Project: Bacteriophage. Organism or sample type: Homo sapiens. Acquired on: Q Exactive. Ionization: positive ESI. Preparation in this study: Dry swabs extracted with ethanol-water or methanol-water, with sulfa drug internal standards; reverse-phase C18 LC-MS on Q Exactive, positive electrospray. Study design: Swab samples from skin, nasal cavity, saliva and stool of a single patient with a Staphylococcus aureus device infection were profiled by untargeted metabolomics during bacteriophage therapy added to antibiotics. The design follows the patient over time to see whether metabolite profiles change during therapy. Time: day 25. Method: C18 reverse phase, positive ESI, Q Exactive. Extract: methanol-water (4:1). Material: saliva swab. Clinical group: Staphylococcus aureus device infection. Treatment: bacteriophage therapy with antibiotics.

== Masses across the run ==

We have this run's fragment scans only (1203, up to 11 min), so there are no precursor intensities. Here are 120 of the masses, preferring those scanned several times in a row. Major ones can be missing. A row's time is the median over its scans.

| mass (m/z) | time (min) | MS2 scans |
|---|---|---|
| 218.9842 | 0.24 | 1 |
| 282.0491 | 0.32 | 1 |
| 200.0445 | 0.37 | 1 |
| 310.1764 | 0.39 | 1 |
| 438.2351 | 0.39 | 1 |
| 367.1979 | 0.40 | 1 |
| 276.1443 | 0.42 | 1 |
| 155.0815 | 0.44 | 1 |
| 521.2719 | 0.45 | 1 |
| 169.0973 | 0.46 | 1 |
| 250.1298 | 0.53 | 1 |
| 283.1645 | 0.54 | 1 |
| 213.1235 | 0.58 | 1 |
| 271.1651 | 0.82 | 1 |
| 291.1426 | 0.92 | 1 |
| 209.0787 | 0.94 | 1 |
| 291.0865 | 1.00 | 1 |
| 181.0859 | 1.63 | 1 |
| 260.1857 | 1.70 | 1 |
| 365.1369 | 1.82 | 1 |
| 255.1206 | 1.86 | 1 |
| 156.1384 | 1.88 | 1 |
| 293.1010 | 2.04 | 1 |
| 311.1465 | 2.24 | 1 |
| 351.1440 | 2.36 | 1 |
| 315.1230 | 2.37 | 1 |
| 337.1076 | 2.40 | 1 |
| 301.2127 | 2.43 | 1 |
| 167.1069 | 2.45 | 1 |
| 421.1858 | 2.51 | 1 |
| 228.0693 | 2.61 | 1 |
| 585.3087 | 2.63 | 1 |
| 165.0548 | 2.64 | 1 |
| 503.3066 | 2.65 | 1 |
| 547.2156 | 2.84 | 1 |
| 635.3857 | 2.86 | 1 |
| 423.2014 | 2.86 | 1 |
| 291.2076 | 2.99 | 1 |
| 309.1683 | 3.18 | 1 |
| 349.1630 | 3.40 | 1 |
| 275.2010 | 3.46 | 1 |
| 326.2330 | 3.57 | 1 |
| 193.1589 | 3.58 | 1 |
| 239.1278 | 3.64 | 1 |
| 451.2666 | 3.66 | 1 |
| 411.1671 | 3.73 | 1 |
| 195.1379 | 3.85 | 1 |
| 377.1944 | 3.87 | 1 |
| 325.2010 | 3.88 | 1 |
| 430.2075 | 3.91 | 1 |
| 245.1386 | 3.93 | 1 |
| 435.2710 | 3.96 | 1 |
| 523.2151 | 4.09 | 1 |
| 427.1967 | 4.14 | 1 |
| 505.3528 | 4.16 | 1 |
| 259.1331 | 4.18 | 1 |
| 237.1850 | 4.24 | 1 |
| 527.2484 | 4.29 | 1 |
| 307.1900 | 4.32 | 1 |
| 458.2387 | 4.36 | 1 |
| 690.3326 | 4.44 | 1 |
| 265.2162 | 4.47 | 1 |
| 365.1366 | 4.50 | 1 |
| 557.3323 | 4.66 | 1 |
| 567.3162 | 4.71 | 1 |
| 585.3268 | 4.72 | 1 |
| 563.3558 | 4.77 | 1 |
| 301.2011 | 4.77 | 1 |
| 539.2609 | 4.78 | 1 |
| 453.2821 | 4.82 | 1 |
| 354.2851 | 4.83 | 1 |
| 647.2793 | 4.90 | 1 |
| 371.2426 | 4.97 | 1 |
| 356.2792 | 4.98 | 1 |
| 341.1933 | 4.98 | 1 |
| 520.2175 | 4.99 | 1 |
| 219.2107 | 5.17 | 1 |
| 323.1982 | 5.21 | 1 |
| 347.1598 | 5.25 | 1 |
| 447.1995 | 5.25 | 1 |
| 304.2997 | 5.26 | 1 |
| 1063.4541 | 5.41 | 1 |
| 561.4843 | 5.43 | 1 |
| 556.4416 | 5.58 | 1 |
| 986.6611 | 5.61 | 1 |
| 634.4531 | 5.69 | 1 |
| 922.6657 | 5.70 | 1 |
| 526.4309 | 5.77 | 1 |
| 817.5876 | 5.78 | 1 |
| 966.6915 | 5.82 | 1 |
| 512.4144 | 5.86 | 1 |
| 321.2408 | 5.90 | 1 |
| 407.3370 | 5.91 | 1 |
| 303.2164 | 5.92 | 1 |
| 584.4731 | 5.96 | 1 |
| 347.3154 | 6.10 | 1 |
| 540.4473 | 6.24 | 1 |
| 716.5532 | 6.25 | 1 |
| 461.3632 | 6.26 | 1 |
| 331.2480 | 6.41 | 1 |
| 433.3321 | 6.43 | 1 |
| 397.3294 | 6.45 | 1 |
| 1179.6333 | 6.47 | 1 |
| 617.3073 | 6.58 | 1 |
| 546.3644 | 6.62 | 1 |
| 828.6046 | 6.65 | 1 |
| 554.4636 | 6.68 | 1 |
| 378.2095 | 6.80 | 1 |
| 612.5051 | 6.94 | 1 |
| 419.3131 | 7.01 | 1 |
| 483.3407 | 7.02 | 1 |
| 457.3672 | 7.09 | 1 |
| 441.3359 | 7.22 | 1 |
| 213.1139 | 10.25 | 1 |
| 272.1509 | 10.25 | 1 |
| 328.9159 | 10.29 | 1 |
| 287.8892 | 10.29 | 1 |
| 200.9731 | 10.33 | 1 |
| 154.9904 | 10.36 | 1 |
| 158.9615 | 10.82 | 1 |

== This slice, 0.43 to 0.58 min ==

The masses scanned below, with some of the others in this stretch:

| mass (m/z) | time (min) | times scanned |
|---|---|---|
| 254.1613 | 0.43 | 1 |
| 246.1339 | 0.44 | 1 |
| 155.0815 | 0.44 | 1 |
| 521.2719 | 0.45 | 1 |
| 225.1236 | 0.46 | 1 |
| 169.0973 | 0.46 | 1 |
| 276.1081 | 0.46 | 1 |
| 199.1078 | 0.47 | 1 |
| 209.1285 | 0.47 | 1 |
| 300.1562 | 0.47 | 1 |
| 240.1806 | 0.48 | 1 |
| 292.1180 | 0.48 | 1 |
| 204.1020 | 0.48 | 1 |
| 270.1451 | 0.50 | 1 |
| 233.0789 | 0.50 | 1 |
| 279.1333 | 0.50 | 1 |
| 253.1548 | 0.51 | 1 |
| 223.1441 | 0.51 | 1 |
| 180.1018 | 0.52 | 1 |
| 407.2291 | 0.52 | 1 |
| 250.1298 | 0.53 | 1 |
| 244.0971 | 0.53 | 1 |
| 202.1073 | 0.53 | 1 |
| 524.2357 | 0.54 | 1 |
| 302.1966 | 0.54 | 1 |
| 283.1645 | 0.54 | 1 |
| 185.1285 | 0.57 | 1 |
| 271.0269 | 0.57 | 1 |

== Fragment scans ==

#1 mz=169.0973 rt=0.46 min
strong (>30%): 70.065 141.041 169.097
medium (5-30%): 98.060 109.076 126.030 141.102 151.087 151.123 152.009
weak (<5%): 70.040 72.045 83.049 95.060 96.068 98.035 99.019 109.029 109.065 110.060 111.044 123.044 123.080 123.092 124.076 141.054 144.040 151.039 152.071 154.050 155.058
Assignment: C8H13N2O2+; most likely C8H12N2O2 as [M+H]+. No structure assigned.
Chance of each structure for C8H12N2O2 [M+H]+: Cyclo(-Ala-Pro), CC1N=C(O)C2CCCN2C1=O (44%); none of these (56%)
Peak assignments: 169.097 = C8H13N2O2+ (precursor); 151.087 = C8H11N2O+ (H2O lost); 141.102 = C7H13N2O+ (CO lost); 123.092 = C7H11N2+ (CH2O2 lost); 109.076 = C6H9N2+ (C2H4O2 lost); 109.029 = C6H5O2+ (C2H8N2 lost); 98.060 = C5H8NO+ (C3H5NO lost); 95.060 = C5H7N2+ (C3H6O2 lost); 72.045 = C3H6NO+ (C5H7NO lost); 70.065 = C4H8N+ (C4H5NO2 lost)

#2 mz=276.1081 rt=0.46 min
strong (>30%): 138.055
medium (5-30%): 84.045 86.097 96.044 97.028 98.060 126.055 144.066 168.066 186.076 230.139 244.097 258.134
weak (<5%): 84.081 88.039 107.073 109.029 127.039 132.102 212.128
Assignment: Likely N-Acetylmuramic Acid, CC(=O)NC1C(O)OC(CO)C(O)C1OC(C)C(=O)O (C11H19NO8, [M+H-H2O]+). Class: Organooxygen compounds.
Chance of each structure: N-Acetylmuramic Acid, CC(=O)NC1C(O)OC(CO)C(O)C1OC(C)C(=O)O as [M+H-H2O]+ (74%); CC(O)=NC1C2OCC(O2)C(O)C1OC(C)C(=O)O as [M+H]+ (13%); none of these (13%)
Peak assignments: 186.076 = C8H12NO4+ (C3H6O3 lost); 168.066 = C8H10NO3+; 144.066 = C6H10NO3+; 138.055 = C7H8NO2+; 132.102 = C6H14NO2+; 126.055 = C6H8NO2+; 98.060 = C5H8NO+; 97.028 = C5H5O2+; 96.044 = C5H6NO+; 86.097 = C5H12N+; 84.045 = C4H6NO+

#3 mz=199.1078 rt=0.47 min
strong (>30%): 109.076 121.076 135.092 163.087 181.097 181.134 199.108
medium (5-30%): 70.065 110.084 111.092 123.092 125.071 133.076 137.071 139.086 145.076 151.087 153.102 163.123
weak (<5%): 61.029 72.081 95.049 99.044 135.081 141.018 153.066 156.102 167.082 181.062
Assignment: C9H15N2O3+; most likely C9H14N2O3 as [M+H]+. No structure assigned. Class: Diazines.
Chance of each structure for C9H14N2O3 [M+H]+: 2-Methyl-3-(2',3',4'-trihydroxybutyl)pyrazine, Cc1nccnc1CC(O)C(O)CO (26%); 4-(6-methylpyrazin-2-yl)butane-1,2,3-triol, Cc1cncc(CC(O)C(O)CO)n1 (22%); none of these (52%)
Peak assignments: 199.108 = C9H15N2O3+ (precursor); 181.097 = C9H13N2O2+ (H2O lost); 163.087 = C9H11N2O+ (2 H2O lost); 153.102 = C8H13N2O+ (CH2O2 lost); 151.087 = C8H11N2O+ (CH4O2 lost); 145.076 = C9H9N2+ (3 H2O lost); 139.086 = C7H11N2O+ (C2H4O2 lost); 137.071 = C7H9N2O+ (C2H6O2 lost); 135.092 = C8H11N2+ (CH2O2 + H2O lost); 133.076 = C8H9N2+; 125.071 = C6H9N2O+ (C3H6O2 lost); 123.092 = C7H11N2+ (C2H4O3 lost); 121.076 = C7H9N2+ (C2H6O3 lost); 111.092 = C6H11N2+ (C3H4O3 lost); 109.076 = C6H9N2+ (C3H6O3 lost); 70.065 = C4H8N+; 61.029 = C2H5O2+

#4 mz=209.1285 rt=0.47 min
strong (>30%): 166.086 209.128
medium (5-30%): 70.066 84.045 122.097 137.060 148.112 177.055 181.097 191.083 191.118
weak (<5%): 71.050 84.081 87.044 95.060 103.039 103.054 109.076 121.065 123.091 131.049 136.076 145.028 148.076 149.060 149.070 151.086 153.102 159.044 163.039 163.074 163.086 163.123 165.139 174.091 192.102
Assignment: The ion is C11H17N2O2+.
Peak assignments: 209.128 = C11H17N2O2+ (precursor); 192.102 = C11H14NO2+ (NH3 lost); 191.118 = C11H15N2O+ (H2O lost); 181.097 = C9H13N2O2+ (C2H4 lost); 174.091 = C11H12NO+ (H2O + NH3 lost); 166.086 = C9H12NO2+ (C2H5N lost); 163.123 = C10H15N2+ (CH2O2 lost); 163.086 = C9H11N2O+ (C2H6O lost); 153.102 = C8H13N2O+ (C3H4O lost); 149.060 = C9H9O2+ (C2H8N2 lost); 148.112 = C10H14N+ (CH3NO2 lost); 148.076 = C9H10NO+ (C2H7NO lost); 137.060 = C8H9O2+ (C3H8N2 lost); 136.076 = C8H10NO+ (C3H7NO lost); 131.049 = C9H7O+; 122.097 = C8H12N+ (C3H5NO2 lost); 121.065 = C8H9O+ (C3H8N2O lost); 103.054 = C8H7+; 95.060 = C5H7N2+; 87.044 = C4H7O2+; 84.045 = C4H6NO+; 70.066 = C4H8N+

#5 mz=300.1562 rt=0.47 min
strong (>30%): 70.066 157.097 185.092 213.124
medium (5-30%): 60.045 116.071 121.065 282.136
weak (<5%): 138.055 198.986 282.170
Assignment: Likely Ser-Pro-Pro, NC(CO)C(=O)N1CCCC1C(=O)N1CCCC1C(=O)O or a close isomer (C13H21N3O5, [M+H]+). Class: Polypeptides.
Peak assignments: 213.124 = C10H17N2O3+ (C3H5NO2 lost); 185.092 = C8H13N2O3+; 157.097 = C7H13N2O2+; 121.065 = C8H9O+; 116.071 = C5H10NO2+; 70.066 = C4H8N+; 60.045 = C2H6NO+

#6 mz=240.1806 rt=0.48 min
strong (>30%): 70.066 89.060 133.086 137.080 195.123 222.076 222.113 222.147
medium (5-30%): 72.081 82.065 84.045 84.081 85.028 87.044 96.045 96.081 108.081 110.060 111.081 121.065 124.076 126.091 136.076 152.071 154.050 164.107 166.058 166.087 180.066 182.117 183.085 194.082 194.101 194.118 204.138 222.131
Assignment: The ion is C10H26NO5+. Class: Organooxygen compounds. This scan alone may not settle the call.
Peak assignments: 195.123 = C8H19O5+ (C2H7N lost); 121.065 = C8H9O+; 111.081 = C7H11O+; 89.060 = C4H9O2+; 87.044 = C4H7O2+; 85.028 = C4H5O2+

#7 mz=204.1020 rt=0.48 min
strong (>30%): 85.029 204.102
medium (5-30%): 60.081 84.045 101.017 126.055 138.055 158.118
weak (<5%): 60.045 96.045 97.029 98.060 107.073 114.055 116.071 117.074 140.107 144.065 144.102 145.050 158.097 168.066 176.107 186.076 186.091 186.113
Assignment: The ion is C12H14NO2+.
Peak assignments: 204.102 = C12H14NO2+ (precursor); 158.097 = C11H12N+ (CH2O2 lost); 138.055 = C7H8NO2+ (C5H6 lost); 126.055 = C6H8NO2+ (C6H6 lost); 114.055 = C5H8NO2+ (C7H6 lost); 98.060 = C5H8NO+; 96.045 = C5H6NO+; 85.029 = C4H5O2+; 84.045 = C4H6NO+; 60.045 = C2H6NO+

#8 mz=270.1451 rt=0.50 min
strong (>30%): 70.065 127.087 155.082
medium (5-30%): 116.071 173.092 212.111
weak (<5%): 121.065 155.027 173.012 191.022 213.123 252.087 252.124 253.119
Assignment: The ion is C12H20N3O4+. Class: Polypeptides.
Peak assignments: 173.092 = C7H13N2O3+ (C5H7NO lost); 155.082 = C7H11N2O2+; 127.087 = C6H11N2O+; 116.071 = C5H10NO2+; 70.065 = C4H8N+

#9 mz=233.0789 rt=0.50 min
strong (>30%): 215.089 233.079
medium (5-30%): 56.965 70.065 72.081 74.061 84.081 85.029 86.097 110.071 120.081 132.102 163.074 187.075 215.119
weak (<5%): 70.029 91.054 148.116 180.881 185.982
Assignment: By mass alone: 110.071 C5H8N3+, 86.097 C5H12N+, 85.029 C4H5O2+, 84.081 C5H10N+, 74.061 C3H8NO+, 72.081 C4H10N+, 70.065 C4H8N+. Often a marker: 86.097 (leucine or isoleucine immonium), 70.065 (proline immonium); isomers are possible.

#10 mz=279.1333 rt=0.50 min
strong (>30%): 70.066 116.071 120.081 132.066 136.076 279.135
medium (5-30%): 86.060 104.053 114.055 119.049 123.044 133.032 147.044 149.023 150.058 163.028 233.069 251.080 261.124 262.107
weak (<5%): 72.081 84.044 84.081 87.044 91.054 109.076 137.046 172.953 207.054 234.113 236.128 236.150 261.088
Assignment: Tentatively NC(Cc1ccccc1)C(=O)N1CC(O)CC1C(=O)O or a related isomer (C14H18N2O4, [M+H]+). Class: Carboxylic acids and derivatives.
Peak assignments: 279.135 = C14H19N2O4+ (precursor); 262.107 = C14H16NO4+ (NH3 lost); 261.124 = C14H17N2O3+ (H2O lost); 233.069 = C12H11NO4+•; 149.023 = C8H5O3+; 147.044 = C9H7O2+; 136.076 = C8H10NO+; 132.066 = C5H10NO3+; 123.044 = C7H7O2+; 120.081 = C8H10N+; 119.049 = C8H7O+; 116.071 = C5H10NO2+; 114.055 = C5H8NO2+; 109.076 = C6H9N2+; 91.054 = C7H7+; 87.044 = C4H7O2+; 86.060 = C4H8NO+; 70.066 = C4H8N+

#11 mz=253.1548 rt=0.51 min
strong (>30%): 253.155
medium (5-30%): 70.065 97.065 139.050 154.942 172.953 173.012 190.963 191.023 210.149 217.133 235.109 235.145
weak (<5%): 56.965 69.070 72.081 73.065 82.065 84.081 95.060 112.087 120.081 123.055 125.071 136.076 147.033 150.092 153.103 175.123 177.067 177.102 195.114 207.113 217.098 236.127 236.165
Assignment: Precursor loses H2O to 235.145, 2 H2O to 217.133, HNCO to 210.149. By mass alone: 153.103 C8H13N2O+, 150.092 C9H12NO+, 139.050 C6H7N2O2+, 136.076 C8H10NO+, 125.071 C6H9N2O+, 123.055 C6H7N2O+, 120.081 C8H10N+, 97.065 C6H9O+, 95.060 C5H7N2+, 84.081 C5H10N+, 82.065 C5H8N+, 73.065 C4H9O+, 72.081 C4H10N+, 70.065 C4H8N+, 69.070 C5H9+. Often a marker: 120.081 (phenylalanine immonium), 70.065 (proline immonium); isomers are possible.

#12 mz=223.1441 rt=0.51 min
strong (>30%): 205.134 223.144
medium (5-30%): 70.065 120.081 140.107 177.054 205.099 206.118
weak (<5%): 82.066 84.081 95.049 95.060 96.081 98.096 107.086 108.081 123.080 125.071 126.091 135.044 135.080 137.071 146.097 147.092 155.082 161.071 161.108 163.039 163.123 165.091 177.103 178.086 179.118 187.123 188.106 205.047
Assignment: The ion is C12H19N2O2+.
Peak assignments: 223.144 = C12H19N2O2+ (precursor); 206.118 = C12H16NO2+ (NH3 lost); 205.134 = C12H17N2O+ (H2O lost); 188.106 = C12H14NO+ (H2O + NH3 lost); 187.123 = C12H15N2+ (2 H2O lost); 179.118 = C10H15N2O+ (C2H4O lost); 178.086 = C10H12NO2+ (C2H7N lost); 177.103 = C10H13N2O+ (C2H6O lost); 165.091 = C10H13O2+ (C2H6N2 lost); 163.123 = C10H15N2+ (C2H4O2 lost); 161.108 = C10H13N2+ (C2H6O2 lost); 161.071 = C9H9N2O+; 155.082 = C7H11N2O2+ (C5H8 lost); 147.092 = C9H11N2+ (C3H8O2 lost); 146.097 = C10H12N+ (C2H7NO2 lost); 140.107 = C8H14NO+ (C4H5NO lost); 137.071 = C7H9N2O+ (C5H10O lost); 135.080 = C9H11O+ (C3H8N2O lost); 135.044 = C8H7O2+ (C4H12N2 lost); 126.091 = C7H12NO+ (C5H7NO lost); 125.071 = C6H9N2O+ (C6H10O lost); 123.080 = C8H11O+; 120.081 = C8H10N+; 108.081 = C7H10N+; 107.086 = C8H11+; 98.096 = C6H12N+; 96.081 = C6H10N+; 95.060 = C5H7N2+; 95.049 = C6H7O+; 84.081 = C5H10N+; 82.066 = C5H8N+; 70.065 = C4H8N+

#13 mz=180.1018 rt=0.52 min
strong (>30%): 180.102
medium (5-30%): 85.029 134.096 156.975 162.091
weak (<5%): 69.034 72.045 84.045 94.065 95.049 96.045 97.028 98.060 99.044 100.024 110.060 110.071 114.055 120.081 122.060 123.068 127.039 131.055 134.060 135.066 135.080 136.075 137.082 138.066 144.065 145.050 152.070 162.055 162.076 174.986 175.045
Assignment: Ranked ion formulas (unconfirmed): C10H14NO2+ 0.85. The first would be C10H13NO2 as [M+H]+. Assuming C10H14NO2+: assigned product ions: 162.091 C10H12NO+, 152.070 C8H10NO2+, 136.075 C8H10NO+, 135.080 C9H11O+, 134.096 C9H12N+, 134.060 C8H8NO+, 122.060 C7H8NO+, 120.081 C8H10N+, 114.055 C5H8NO2+, 110.060 C6H8NO+, 99.044 C5H7O2+, 98.060 C5H8NO+, 97.028 C5H5O2+, 96.045 C5H6NO+, 95.049 C6H7O+, 94.065 C6H8N+, 85.029 C4H5O2+, 84.045 C4H6NO+, 72.045 C3H6NO+, 69.034 C4H5O+. Precursor loses H2O to 162.091, CH2O2 to 134.096, C2H6O to 134.060, C2H4O2 to 120.081.

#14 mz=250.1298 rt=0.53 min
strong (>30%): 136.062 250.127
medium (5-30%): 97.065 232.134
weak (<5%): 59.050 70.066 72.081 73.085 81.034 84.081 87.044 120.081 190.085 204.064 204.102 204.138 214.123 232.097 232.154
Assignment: Ranked ion formulas (unconfirmed): C11H16N5O2+ 0.80. Assuming C11H16N5O2+: assigned product ions: 136.062 C5H6N5+, 97.065 C6H9O+, 87.044 C4H7O2+, 72.081 C4H10N+, 70.066 C4H8N+, 59.050 C3H7O+.

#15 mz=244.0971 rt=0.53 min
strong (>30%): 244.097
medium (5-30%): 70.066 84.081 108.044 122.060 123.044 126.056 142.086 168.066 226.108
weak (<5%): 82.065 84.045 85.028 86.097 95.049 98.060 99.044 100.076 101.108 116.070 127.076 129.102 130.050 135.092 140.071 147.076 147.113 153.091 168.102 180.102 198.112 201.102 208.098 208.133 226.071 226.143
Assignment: Best ion formula, uncertain: C14H14NO3+.

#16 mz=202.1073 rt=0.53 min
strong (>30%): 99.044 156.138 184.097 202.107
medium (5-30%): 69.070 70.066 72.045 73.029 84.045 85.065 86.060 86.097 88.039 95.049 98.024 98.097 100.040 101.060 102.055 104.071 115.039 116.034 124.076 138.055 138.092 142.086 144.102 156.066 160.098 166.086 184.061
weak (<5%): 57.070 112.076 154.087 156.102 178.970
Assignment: The ion is C9H16NO4+.
Peak assignments: 202.107 = C9H16NO4+ (precursor); 184.097 = C9H14NO3+ (H2O lost); 166.086 = C9H12NO2+ (2 H2O lost); 160.098 = C7H14NO3+ (C2H2O lost); 156.102 = C8H14NO2+ (CH2O2 lost); 156.066 = C7H10NO3+ (C2H6O lost); 154.087 = C8H12NO2+ (CH4O2 lost); 144.102 = C7H14NO2+ (C2H2O2 lost); 142.086 = C7H12NO2+ (C2H4O2 lost); 138.092 = C8H12NO+ (CH2O2 + H2O lost); 138.055 = C7H8NO2+; 124.076 = C7H10NO+ (C2H6O3 lost); 116.034 = C4H6NO3+ (C5H10O lost); 115.039 = C5H7O3+ (C4H9NO lost); 112.076 = C6H10NO+ (C3H6O3 lost); 104.071 = C4H10NO2+ (C5H6O2 lost); 102.055 = C4H8NO2+; 101.060 = C5H9O2+; 100.040 = C4H6NO2+; 99.044 = C5H7O2+; 98.097 = C6H12N+; 98.024 = C4H4NO2+; 95.049 = C6H7O+; 88.039 = C3H6NO2+; 86.097 = C5H12N+; 86.060 = C4H8NO+; 85.065 = C5H9O+; 84.045 = C4H6NO+; 73.029 = C3H5O2+; 72.045 = C3H6NO+; 70.066 = C4H8N+; 69.070 = C5H9+; 57.070 = C4H9+

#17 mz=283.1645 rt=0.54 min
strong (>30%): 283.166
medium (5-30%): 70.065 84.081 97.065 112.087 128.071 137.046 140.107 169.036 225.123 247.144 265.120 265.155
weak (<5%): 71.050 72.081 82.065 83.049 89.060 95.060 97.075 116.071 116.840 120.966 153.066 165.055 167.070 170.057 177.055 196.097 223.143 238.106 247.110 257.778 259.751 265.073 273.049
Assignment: Precursor loses H2O to 265.155, 2 H2O to 247.144, C2H7N to 238.106, C2H4O2 to 223.143. By mass alone: 153.066 C7H9N2O2+, 140.107 C8H14NO+, 128.071 C6H10NO2+, 116.071 C5H10NO2+, 112.087 C5H10N3+, 97.065 C6H9O+, 95.060 C5H7N2+, 89.060 C4H9O2+, 84.081 C5H10N+, 83.049 C5H7O+, 82.065 C5H8N+, 72.081 C4H10N+, 71.050 C4H7O+, 70.065 C4H8N+. Often a marker: 84.081 (lysine or pipecolate immonium), 70.065 (proline immonium); isomers are possible.

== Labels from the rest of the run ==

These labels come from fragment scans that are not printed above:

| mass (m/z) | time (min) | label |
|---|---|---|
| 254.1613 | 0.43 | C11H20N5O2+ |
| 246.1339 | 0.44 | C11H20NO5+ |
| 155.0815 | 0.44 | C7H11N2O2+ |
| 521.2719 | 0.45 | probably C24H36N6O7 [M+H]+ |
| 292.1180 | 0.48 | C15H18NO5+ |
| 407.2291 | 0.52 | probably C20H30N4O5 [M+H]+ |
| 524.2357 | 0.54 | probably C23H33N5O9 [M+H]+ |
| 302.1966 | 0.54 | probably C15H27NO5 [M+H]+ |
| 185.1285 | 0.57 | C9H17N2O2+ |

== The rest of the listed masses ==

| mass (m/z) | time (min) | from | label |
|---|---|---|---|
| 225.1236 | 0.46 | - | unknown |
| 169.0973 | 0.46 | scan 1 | probably C8H12N2O2 [M+H]+ |
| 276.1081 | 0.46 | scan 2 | likely N-Acetylmuramic Acid, C11H19NO8 [M+H-H2O]+ |
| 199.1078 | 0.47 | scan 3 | probably C9H14N2O3 [M+H]+ |
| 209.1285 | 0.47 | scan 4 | C11H17N2O2+ |
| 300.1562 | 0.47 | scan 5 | likely Ser-Pro-Pro or an isomer, C13H21N3O5 [M+H]+ |
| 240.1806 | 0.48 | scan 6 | probably C10H26NO5+ |
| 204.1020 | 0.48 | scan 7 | C12H14NO2+ |
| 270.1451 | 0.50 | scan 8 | C12H20N3O4+ |
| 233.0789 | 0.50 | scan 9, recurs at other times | unknown (perhaps background, or a peak's tail) |
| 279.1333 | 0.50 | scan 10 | tentatively NC(Cc1ccccc1)C(=O)N1CC(O)CC1C(=O)O or an isomer, C14H18N2O4 [M+H]+ |
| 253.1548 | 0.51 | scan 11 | unknown |
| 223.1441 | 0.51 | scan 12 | C12H19N2O2+ |
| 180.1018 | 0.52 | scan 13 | unknown |
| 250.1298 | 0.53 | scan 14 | unknown |
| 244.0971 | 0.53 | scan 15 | tentatively C14H14NO3+ |
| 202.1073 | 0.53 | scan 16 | C9H16NO4+ |
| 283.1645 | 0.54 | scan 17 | unknown |
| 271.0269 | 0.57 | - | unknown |